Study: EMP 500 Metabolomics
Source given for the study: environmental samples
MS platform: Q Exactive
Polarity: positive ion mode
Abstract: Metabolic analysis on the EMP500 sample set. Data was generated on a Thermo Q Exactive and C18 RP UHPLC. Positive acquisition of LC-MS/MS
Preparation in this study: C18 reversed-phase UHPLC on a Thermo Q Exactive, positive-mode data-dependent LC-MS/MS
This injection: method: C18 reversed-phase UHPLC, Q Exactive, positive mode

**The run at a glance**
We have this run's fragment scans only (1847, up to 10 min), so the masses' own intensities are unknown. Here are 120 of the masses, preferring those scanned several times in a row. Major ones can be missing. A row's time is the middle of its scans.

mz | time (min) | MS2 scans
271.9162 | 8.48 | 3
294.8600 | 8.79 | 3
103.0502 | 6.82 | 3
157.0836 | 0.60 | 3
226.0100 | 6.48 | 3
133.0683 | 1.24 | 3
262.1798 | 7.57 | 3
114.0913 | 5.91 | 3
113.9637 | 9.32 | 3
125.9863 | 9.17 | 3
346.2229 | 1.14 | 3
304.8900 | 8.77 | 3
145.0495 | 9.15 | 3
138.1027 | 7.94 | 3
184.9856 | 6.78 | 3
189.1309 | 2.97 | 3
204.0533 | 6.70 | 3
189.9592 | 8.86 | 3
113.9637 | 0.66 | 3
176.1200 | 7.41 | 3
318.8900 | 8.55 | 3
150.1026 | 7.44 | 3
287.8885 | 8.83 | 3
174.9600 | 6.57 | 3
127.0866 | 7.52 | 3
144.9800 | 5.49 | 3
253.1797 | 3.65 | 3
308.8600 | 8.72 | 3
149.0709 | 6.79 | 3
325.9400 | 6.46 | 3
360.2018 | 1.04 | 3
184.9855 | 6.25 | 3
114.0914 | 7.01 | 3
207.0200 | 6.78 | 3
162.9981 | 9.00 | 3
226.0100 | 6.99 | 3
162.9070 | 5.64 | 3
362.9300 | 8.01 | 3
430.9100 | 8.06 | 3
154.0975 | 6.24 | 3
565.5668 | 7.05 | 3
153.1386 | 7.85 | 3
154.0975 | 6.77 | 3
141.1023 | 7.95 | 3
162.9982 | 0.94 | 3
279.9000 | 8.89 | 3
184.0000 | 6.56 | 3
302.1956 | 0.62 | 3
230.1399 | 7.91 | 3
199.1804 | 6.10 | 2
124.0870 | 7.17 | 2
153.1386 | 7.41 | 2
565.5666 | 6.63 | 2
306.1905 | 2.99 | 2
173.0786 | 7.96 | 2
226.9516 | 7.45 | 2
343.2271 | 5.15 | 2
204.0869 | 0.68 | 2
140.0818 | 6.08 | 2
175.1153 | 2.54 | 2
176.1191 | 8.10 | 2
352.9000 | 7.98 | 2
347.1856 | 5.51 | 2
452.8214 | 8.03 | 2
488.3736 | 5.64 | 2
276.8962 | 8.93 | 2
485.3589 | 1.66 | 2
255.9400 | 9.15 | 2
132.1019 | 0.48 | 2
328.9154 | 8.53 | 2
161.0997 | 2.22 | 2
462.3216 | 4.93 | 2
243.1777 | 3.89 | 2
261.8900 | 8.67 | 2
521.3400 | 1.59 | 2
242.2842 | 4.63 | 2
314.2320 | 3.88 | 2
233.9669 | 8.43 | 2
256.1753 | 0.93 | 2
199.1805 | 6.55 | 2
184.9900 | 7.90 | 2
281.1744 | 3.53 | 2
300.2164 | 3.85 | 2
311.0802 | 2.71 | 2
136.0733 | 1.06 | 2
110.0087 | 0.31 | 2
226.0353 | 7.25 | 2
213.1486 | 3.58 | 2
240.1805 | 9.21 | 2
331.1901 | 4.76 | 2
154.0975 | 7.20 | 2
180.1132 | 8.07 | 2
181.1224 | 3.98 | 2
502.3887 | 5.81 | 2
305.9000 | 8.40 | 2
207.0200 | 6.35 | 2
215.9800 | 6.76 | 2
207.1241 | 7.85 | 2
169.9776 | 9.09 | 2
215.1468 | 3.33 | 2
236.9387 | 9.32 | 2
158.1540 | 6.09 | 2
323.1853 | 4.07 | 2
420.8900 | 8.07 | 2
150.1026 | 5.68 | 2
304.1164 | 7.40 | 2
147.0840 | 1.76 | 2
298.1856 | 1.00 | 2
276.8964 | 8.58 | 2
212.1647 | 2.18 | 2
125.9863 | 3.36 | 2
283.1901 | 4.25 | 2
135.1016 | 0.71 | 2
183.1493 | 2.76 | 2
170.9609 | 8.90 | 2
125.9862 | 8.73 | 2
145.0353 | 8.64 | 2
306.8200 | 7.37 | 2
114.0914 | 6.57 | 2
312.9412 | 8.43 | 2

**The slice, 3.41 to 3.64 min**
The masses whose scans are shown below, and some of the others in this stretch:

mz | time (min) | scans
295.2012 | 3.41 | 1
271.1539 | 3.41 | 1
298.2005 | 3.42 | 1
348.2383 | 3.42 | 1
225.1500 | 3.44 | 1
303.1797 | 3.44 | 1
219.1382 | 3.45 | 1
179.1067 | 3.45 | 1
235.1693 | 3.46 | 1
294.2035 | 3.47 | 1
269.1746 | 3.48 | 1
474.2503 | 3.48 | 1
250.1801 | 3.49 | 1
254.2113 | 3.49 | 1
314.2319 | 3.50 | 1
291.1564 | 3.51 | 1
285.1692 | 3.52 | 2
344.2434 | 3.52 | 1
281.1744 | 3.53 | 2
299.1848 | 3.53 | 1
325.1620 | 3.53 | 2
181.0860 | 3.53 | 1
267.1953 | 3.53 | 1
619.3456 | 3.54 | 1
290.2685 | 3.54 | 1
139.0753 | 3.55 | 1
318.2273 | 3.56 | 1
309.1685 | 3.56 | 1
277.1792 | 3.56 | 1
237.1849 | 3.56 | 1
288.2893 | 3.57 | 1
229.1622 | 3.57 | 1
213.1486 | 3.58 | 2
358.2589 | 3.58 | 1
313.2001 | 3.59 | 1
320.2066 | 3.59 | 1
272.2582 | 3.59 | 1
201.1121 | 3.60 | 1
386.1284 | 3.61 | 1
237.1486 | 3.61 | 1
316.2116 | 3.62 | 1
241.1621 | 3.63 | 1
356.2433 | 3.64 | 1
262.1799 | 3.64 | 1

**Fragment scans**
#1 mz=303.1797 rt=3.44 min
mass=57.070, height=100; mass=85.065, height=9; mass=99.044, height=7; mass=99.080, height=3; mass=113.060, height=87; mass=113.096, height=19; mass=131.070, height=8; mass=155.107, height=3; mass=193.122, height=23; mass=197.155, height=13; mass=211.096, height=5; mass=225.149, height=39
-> Ion C15H27O6+, likely [M+H]+ of C15H26O6; structure open.
Peaks:
225.149 = C13H21O3+ (C2H6O3 lost)
197.155 = C12H21O2+
193.122 = C12H17O2+
131.070 = C6H11O3+
113.096 = C7H13O+
113.060 = C6H9O2+
99.044 = C5H7O2+
85.065 = C5H9O+
57.070 = C4H9+

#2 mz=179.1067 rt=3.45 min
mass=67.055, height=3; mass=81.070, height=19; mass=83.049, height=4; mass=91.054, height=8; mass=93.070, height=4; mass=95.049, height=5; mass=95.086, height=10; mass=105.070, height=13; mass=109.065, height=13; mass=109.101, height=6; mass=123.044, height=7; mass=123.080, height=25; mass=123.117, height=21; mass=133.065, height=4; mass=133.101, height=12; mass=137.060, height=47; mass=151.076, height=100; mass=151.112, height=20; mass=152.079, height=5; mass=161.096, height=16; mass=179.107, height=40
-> The ion is C11H15O2+.
Peaks:
179.107 = precursor
161.096 = C11H13O+ (H2O lost)
151.112 = C10H15O+ (CO lost)
151.076 = C9H11O2+ (C2H4 lost)
137.060 = C8H9O2+ (C3H6 lost)
133.101 = C10H13+ (CH2O2 lost)
133.065 = C9H9O+ (C2H6O lost)
123.117 = C9H15+ (C2O2 lost)
123.080 = C8H11O+ (C3H4O lost)
123.044 = C7H7O2+ (C4H8 lost)
109.101 = C8H13+ (C3H2O2 lost)
109.065 = C7H9O+ (C4H6O lost)
105.070 = C8H9+ (C3H6O2 lost)
95.086 = C7H11+ (C4H4O2 lost)
95.049 = C6H7O+ (C5H8O lost)
93.070 = C7H9+ (C4H6O2 lost)
91.054 = C7H7+ (C4H8O2 lost)
81.070 = C6H9+ (C5H6O2 lost)

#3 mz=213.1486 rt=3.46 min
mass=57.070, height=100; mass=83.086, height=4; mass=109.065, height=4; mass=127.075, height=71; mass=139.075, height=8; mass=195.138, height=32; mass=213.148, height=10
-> The ion is C12H21O3+.
Peaks:
213.148 = precursor
195.138 = C12H19O2+ (H2O lost)
139.075 = C8H11O2+ (C4H10O lost)
127.075 = C7H11O2+ (C5H10O lost)
57.070 = C4H9+

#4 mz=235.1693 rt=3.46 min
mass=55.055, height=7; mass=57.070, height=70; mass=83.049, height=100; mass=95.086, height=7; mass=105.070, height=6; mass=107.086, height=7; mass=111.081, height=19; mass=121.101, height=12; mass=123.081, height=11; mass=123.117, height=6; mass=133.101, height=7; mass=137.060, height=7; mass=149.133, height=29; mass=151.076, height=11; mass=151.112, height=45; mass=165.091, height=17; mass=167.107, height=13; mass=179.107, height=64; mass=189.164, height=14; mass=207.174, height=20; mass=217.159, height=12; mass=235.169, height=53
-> The ion is C15H23O2+.
Peaks:
235.169 = precursor
217.159 = C15H21O+ (H2O lost)
207.174 = C14H23O+ (CO lost)
189.164 = C14H21+ (CH2O2 lost)
179.107 = C11H15O2+ (C4H8 lost)
167.107 = C10H15O2+ (C5H8 lost)
165.091 = C10H13O2+ (C5H10 lost)
151.112 = C10H15O+ (C5H8O lost)
151.076 = C9H11O2+ (C6H12 lost)
149.133 = C11H17+ (C4H6O2 lost)
137.060 = C8H9O2+ (C7H14 lost)
133.101 = C10H13+
123.117 = C9H15+
123.081 = C8H11O+
121.101 = C9H13+
111.081 = C7H11O+
107.086 = C8H11+
105.070 = C8H9+
95.086 = C7H11+
83.049 = C5H7O+
57.070 = C4H9+
55.055 = C4H7+

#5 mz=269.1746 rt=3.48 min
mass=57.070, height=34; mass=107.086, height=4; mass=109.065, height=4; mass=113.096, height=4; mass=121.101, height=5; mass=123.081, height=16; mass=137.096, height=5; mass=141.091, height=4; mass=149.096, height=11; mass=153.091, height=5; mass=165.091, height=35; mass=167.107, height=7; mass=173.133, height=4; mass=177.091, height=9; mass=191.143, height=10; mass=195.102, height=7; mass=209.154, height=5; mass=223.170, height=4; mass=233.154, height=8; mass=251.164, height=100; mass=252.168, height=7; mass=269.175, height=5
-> Level 3: related to the [M+H]+ ion of 2-((1S)-1-Hydroxypentyl)-4-methoxy-2,3-dihydropyran-6-one, CCCCC(O)C1CC(OC)=CC(=O)O1, with +C4H6 (+54.0470 Da). Formula C15H24O4, [M+H]+. Treat the relationship as a lead only.
Peaks:
269.175 = precursor
251.164 = C15H23O3+ (H2O lost)
233.154 = C15H21O2+ (2 H2O lost)
223.170 = C14H23O2+ (CH2O2 lost)
209.154 = C13H21O2+ (C2H4O2 lost)
195.102 = C11H15O3+ (C4H10O lost)
191.143 = C13H19O+ (C2H6O3 lost)
173.133 = C13H17+
167.107 = C10H15O2+
165.091 = C10H13O2+
149.096 = C10H13O+
141.091 = C8H13O2+
137.096 = C9H13O+
123.081 = C8H11O+
121.101 = C9H13+
109.065 = C7H9O+
57.070 = C4H9+

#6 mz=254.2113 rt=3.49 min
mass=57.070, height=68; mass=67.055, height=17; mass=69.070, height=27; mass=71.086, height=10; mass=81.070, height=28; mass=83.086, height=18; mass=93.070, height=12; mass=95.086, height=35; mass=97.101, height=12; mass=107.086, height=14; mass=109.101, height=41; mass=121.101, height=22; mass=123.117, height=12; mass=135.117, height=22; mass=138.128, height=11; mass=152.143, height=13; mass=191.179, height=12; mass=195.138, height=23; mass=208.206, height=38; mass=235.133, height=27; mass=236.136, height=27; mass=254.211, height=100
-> The ion is C15H28NO2+.
Peaks:
254.211 = precursor
208.206 = C14H26N+ (CH2O2 lost)
195.138 = C12H19O2+ (C3H9N lost)
191.179 = C14H23+ (CH5NO2 lost)
152.143 = C10H18N+
135.117 = C10H15+
123.117 = C9H15+
121.101 = C9H13+
109.101 = C8H13+
107.086 = C8H11+
97.101 = C7H13+
95.086 = C7H11+
93.070 = C7H9+
83.086 = C6H11+
81.070 = C6H9+
71.086 = C5H11+
69.070 = C5H9+
67.055 = C5H7+
57.070 = C4H9+

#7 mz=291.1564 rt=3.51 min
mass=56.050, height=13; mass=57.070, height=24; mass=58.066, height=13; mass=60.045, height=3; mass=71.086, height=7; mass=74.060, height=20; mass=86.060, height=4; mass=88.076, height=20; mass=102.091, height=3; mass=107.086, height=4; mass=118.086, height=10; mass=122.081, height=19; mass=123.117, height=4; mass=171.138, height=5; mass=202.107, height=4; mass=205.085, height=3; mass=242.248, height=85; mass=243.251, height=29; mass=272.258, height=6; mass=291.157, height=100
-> Appears at about the same time as scan 5, and the two masses fit one molecule, C15H24O4, as [M+H]+ there and [M+Na]+ here. That would make the ion C15H24NaO4+.

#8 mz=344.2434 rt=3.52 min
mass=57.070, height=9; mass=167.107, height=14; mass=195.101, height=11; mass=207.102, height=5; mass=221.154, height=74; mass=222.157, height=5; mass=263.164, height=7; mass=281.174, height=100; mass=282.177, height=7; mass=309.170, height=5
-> Ion C18H34NO5+, likely [M+NH4]+ of C18H30O5; structure open.
Peaks:
281.174 = C16H25O4+
263.164 = C16H23O3+
167.107 = C10H15O2+
57.070 = C4H9+

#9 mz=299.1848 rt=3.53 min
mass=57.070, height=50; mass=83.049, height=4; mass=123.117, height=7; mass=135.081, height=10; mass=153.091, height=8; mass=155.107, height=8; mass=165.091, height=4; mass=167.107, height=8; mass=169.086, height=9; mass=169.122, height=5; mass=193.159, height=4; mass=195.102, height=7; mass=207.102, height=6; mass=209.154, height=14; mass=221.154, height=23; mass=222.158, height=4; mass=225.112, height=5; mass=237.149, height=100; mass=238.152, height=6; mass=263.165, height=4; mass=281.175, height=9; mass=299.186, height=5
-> Best ion formula, uncertain: C16H27O5+.
Peaks:
299.186 = precursor
281.175 = C16H25O4+ (H2O lost)
263.165 = C16H23O3+ (2 H2O lost)
237.149 = C14H21O3+ (C2H6O2 lost)
225.112 = C12H17O4+ (C4H10O lost)
221.154 = C14H21O2+ (C2H6O3 lost)
209.154 = C13H21O2+ (C3H6O3 lost)
195.102 = C11H15O3+
193.159 = C13H21O+
169.122 = C10H17O2+
169.086 = C9H13O3+
167.107 = C10H15O2+
165.091 = C10H13O2+
155.107 = C9H15O2+
153.091 = C9H13O2+
135.081 = C9H11O+
123.117 = C9H15+
57.070 = C4H9+

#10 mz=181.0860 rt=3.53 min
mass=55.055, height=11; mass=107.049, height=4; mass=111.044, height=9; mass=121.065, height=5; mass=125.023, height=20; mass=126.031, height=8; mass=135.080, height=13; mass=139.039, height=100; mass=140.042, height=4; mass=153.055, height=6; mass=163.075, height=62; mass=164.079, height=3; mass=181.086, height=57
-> Ion C10H13O3+, likely [M+H]+ of C10H12O3; structure open.
Peaks:
181.086 = precursor
163.075 = C10H11O2+ (H2O lost)
153.055 = C8H9O3+ (C2H4 lost)
139.039 = C7H7O3+ (C3H6 lost)
135.080 = C9H11O+ (CH2O2 lost)
125.023 = C6H5O3+ (C4H8 lost)
121.065 = C8H9O+ (C2H4O2 lost)
111.044 = C6H7O2+ (C4H6O lost)
55.055 = C4H7+

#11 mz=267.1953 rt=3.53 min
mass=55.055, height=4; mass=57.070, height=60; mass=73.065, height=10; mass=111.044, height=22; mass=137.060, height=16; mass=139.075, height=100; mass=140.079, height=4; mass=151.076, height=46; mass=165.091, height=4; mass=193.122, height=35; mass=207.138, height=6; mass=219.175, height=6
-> The ion is C16H27O3+.
Peaks:
219.175 = C15H23O+ (CH4O2 lost)
207.138 = C13H19O2+ (C3H8O lost)
193.122 = C12H17O2+ (C4H10O lost)
165.091 = C10H13O2+
151.076 = C9H11O2+
139.075 = C8H11O2+
137.060 = C8H9O2+
111.044 = C6H7O2+
73.065 = C4H9O+
57.070 = C4H9+

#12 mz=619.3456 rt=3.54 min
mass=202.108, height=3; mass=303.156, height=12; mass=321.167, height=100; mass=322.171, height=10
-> The ion is C32H52NaO10+.
Peaks:
321.167 = C16H26NaO5+
303.156 = C16H24NaO4+

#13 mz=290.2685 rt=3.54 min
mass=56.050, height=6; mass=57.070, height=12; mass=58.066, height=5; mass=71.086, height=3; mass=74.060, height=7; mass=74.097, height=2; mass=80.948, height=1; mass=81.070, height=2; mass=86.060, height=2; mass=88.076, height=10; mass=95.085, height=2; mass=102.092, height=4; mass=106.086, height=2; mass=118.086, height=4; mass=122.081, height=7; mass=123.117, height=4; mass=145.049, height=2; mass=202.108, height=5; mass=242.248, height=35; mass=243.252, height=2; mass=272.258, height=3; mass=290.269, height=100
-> Ion C16H36NO3+, likely [M+H]+ of C16H35NO3; structure open. Likely class: Organonitrogen compounds.
Peaks:
290.269 = precursor
272.258 = C16H34NO2+ (H2O lost)
242.248 = C15H32NO+ (CH4O2 lost)
123.117 = C9H15+
122.081 = C4H12NO3+
118.086 = C5H12NO2+
106.086 = C4H12NO2+
102.092 = C5H12NO+
95.085 = C7H11+
88.076 = C4H10NO+
86.060 = C4H8NO+
81.070 = C6H9+
74.097 = C4H12N+
74.060 = C3H8NO+
71.086 = C5H11+
58.066 = C3H8N+
57.070 = C4H9+
56.050 = C3H6N+
Chance of each structure for C16H35NO3 [M+H]+:
N,N-bis(2-hydroxyethyl)dodecan-1-amine oxide, CCCCCCCCCCCC[N+]([O-])(CCO)CCO 49%
something else 51%

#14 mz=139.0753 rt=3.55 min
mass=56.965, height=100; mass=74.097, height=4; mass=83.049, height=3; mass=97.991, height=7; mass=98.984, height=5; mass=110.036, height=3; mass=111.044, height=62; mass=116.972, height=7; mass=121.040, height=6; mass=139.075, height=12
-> The ion is C8H11O2+. Possibly formed in the source. Some main peaks are unassigned, so the spectrum may be mixed.

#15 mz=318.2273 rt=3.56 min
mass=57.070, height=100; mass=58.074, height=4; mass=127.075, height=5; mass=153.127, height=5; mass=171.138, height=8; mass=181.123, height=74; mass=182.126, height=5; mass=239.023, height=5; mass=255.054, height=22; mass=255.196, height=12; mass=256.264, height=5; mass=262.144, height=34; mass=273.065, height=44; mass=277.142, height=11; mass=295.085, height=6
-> Best ion formula, uncertain: C16H32NO5+. A better scan would help confirm this. Some main peaks are unassigned, so the spectrum may be mixed.

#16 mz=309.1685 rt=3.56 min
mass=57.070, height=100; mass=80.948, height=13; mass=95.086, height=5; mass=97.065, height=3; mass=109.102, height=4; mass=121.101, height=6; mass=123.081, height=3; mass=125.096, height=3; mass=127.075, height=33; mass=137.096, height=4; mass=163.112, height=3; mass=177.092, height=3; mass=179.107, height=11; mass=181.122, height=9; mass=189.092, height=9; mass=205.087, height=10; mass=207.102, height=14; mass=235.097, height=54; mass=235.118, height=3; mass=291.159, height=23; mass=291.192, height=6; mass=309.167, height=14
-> Ion C17H25O5+, likely [M+H]+ of C17H24O5; structure open. A better scan would help confirm this.
Peaks:
309.167 = precursor
291.159 = C17H23O4+ (H2O lost)
235.097 = C13H15O4+ (C4H10O lost)
207.102 = C12H15O3+
205.087 = C12H13O3+
189.092 = C12H13O2+
181.122 = C11H17O2+
179.107 = C11H15O2+
137.096 = C9H13O+
127.075 = C7H11O2+
121.101 = C9H13+
95.086 = C7H11+
57.070 = C4H9+

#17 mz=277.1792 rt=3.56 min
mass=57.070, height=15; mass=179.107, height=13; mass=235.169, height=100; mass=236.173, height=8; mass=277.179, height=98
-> [M+H]+ of C17H24O3; a weak lead is (2,6-ditert-butyl-4-formylphenyl) acetate, CC(=O)Oc1c(C(C)(C)C)cc(C=O)cc1C(C)(C)C or something close to it.
Peaks:
277.179 = precursor
235.169 = C15H23O2+ (C2H2O lost)
179.107 = C11H15O2+ (C6H10O lost)
57.070 = C4H9+
Chance of each structure for C17H24O3 [M+H]+:
(2,6-ditert-butyl-4-formylphenyl) acetate, CC(=O)Oc1c(C(C)(C)C)cc(C=O)cc1C(C)(C)C 21%
(2,4-ditert-butyl-6-formylphenyl) acetate, CC(=O)Oc1c(C=O)cc(C(C)(C)C)cc1C(C)(C)C 5%
(3,6-ditert-butyl-2-formylphenyl) acetate, CC(=O)Oc1c(C(C)(C)C)ccc(C(C)(C)C)c1C=O 3%
CC(=O)OC=C1C=C(C(C)(C)C)C(=O)C(C(C)(C)C)=C1 3%
something else 68%

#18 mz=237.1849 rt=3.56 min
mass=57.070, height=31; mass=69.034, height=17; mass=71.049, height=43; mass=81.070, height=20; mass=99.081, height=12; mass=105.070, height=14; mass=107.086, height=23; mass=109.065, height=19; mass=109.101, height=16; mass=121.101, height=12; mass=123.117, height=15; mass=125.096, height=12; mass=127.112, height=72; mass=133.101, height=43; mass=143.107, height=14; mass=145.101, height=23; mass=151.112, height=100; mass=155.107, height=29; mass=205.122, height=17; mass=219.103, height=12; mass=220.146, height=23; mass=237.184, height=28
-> The ion is C15H25O2+.
Peaks:
237.184 = precursor
155.107 = C9H15O2+ (C6H10 lost)
151.112 = C10H15O+ (C5H10O lost)
143.107 = C8H15O2+ (C7H10 lost)
133.101 = C10H13+
127.112 = C8H15O+
125.096 = C8H13O+
123.117 = C9H15+
121.101 = C9H13+
109.101 = C8H13+
109.065 = C7H9O+
107.086 = C8H11+
105.070 = C8H9+
99.081 = C6H11O+
81.070 = C6H9+
71.049 = C4H7O+
69.034 = C4H5O+
57.070 = C4H9+

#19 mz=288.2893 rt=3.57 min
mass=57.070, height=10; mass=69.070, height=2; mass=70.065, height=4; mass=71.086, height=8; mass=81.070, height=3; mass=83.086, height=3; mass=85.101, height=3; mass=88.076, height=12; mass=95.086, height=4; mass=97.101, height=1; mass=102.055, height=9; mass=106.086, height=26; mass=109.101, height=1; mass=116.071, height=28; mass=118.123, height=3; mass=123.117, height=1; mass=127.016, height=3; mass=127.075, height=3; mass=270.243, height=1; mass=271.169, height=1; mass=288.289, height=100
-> The ion is C17H38NO2+. Likely class: Fatty Acyls.
Peaks:
288.289 = precursor
109.101 = C8H13+
95.086 = C7H11+
85.101 = C6H13+
83.086 = C6H11+
81.070 = C6H9+
71.086 = C5H11+
69.070 = C5H9+
57.070 = C4H9+

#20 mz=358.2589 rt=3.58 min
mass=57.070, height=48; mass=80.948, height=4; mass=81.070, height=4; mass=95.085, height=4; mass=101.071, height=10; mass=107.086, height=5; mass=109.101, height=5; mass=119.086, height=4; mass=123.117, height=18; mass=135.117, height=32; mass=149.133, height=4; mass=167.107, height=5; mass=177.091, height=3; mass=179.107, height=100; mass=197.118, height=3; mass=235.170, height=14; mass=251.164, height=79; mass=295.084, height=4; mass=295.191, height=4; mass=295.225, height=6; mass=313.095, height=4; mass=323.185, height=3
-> Ion C19H36NO5+, likely [M+NH4]+ of C19H32O5; structure open.
Peaks:
295.191 = C17H27O4+
179.107 = C11H15O2+
167.107 = C10H15O2+
149.133 = C11H17+
135.117 = C10H15+
123.117 = C9H15+
109.101 = C8H13+
107.086 = C8H11+
57.070 = C4H9+

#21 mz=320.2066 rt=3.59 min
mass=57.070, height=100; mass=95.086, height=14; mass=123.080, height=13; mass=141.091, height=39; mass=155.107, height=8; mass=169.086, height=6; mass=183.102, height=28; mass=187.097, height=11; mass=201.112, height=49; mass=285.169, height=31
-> Ion C15H30NO6+, likely [M+NH4]+ of C15H26O6; structure open.
Peaks:
285.169 = C15H25O5+ (H2O + NH3 lost)
201.112 = C10H17O4+
187.097 = C9H15O4+
169.086 = C9H13O3+
155.107 = C9H15O2+
141.091 = C8H13O2+
123.080 = C8H11O+
95.086 = C7H11+
57.070 = C4H9+

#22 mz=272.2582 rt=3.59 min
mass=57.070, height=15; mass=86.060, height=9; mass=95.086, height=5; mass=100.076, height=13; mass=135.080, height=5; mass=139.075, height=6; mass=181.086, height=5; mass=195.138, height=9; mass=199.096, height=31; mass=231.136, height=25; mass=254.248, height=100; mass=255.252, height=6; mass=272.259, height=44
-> Ion C16H34NO2+, likely [M+H]+ of C16H33NO2; structure open.
Peaks:
272.259 = precursor
254.248 = C16H32NO+ (H2O lost)
100.076 = C5H10NO+
95.086 = C7H11+
86.060 = C4H8NO+
57.070 = C4H9+

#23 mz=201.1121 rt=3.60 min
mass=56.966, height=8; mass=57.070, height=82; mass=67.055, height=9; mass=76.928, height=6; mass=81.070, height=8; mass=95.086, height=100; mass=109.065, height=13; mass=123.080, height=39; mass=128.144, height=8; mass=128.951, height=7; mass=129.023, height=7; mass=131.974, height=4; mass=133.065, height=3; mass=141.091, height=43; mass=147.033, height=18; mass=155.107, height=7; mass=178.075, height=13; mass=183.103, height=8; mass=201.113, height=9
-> The ion is C10H17O4+.
Peaks:
201.113 = precursor
183.103 = C10H15O3+ (H2O lost)
155.107 = C9H15O2+ (CH2O2 lost)
141.091 = C8H13O2+ (C2H4O2 lost)
123.080 = C8H11O+ (C2H6O3 lost)
109.065 = C7H9O+ (C3H8O3 lost)
95.086 = C7H11+
81.070 = C6H9+
67.055 = C5H7+
57.070 = C4H9+

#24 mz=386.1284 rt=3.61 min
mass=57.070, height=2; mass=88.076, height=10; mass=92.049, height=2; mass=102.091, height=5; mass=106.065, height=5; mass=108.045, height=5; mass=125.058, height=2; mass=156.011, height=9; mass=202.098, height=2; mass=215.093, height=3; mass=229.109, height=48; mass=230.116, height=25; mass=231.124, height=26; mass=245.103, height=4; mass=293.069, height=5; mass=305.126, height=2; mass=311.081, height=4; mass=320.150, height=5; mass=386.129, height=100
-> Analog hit: Sulfapyrazole | Cc1cc(NS(=O)(=O)c2ccc(N)cc2)n(-c2ccccc2)n1 | [M+H]+ | delta +57.0215 | +C2H3NO. Formula C18H19N5O3S, [M+H]+. The scaffold is a hypothesis.
Peaks:
386.129 = precursor
293.069 = C12H13N4O3S+ (C6H7N lost)
231.124 = C12H15N4O+
230.116 = C12H14N4O+•
229.109 = C12H13N4O+
215.093 = C11H11N4O+
202.098 = C11H12N3O+
156.011 = C6H6NO2S+
108.045 = C6H6NO+
106.065 = C7H8N+
92.049 = C6H6N+

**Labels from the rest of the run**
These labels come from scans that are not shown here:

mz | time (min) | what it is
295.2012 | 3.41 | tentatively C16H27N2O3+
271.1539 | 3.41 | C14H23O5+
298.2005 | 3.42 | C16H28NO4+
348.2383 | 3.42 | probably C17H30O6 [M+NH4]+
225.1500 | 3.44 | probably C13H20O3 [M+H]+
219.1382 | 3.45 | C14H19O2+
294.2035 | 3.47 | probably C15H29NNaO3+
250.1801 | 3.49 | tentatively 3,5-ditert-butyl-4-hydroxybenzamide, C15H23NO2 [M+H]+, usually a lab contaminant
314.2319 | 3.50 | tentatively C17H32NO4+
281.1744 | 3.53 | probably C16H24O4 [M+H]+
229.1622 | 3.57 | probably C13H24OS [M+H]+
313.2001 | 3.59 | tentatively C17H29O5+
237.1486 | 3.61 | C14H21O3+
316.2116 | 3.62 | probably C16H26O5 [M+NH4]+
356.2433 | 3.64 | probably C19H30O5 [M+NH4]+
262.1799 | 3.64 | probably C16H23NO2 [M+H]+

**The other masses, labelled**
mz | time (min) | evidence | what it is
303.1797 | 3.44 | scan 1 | probably C15H26O6 [M+H]+
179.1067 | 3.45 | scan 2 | C11H15O2+
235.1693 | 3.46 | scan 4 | C15H23O2+
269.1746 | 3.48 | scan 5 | probably C15H24O4 [M+H]+
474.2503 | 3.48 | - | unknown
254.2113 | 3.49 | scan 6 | C15H28NO2+
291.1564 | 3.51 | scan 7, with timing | probably [M+Na]+ of the molecule that gives 269.1746 (C15H24O4)
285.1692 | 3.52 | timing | probably [M+H-H2O]+ of the molecule that gives 303.1797 (C15H26O6)
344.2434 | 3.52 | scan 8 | probably C18H30O5 [M+NH4]+
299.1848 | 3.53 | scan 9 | tentatively C16H27O5+
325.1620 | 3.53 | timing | probably [M+Na]+ of the molecule that gives 320.2066 (C15H26O6)
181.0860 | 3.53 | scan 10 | probably C10H12O3 [M+H]+
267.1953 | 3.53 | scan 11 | C16H27O3+
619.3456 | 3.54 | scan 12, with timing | probably [2M+Na]+ of the molecule that gives 316.2116 (C16H26O5)
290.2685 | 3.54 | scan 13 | probably C16H35NO3 [M+H]+
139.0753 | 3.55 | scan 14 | probably C8H11O2+ (the spectrum may be mixed)
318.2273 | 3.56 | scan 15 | tentatively C16H32NO5+ (the spectrum may be mixed)
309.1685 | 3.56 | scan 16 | probably C17H24O5 [M+H]+
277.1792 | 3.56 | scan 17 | tentatively (2,6-ditert-butyl-4-formylphenyl) acetate or an isomer, C17H24O3 [M+H]+, usually a lab contaminant
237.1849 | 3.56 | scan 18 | C15H25O2+
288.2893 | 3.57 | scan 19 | C17H38NO2+
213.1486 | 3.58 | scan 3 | C12H21O3+
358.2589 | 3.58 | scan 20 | probably C19H32O5 [M+NH4]+
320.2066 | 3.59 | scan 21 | probably C15H26O6 [M+NH4]+
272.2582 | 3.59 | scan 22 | probably C16H33NO2 [M+H]+
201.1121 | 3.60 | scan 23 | C10H17O4+
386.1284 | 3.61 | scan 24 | probably C18H19N5O3S [M+H]+
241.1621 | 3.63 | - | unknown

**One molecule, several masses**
- At 3.44 min, 2 masses probably come from one molecule, C15H26O6: 303.1797 [M+H]+ and 285.1692 [M+H-H2O]+.
- At 3.48 min, 2 masses probably come from one molecule, C15H24O4: 269.1746 [M+H]+ and 291.1564 [M+Na]+.
- At 3.59 min, 2 masses probably come from one molecule, C15H26O6: 320.2066 [M+NH4]+ and 325.1620 [M+Na]+.
- At 3.62 min, 2 masses probably come from one molecule, C16H26O5: 316.2116 [M+NH4]+ and 619.3456 [2M+Na]+.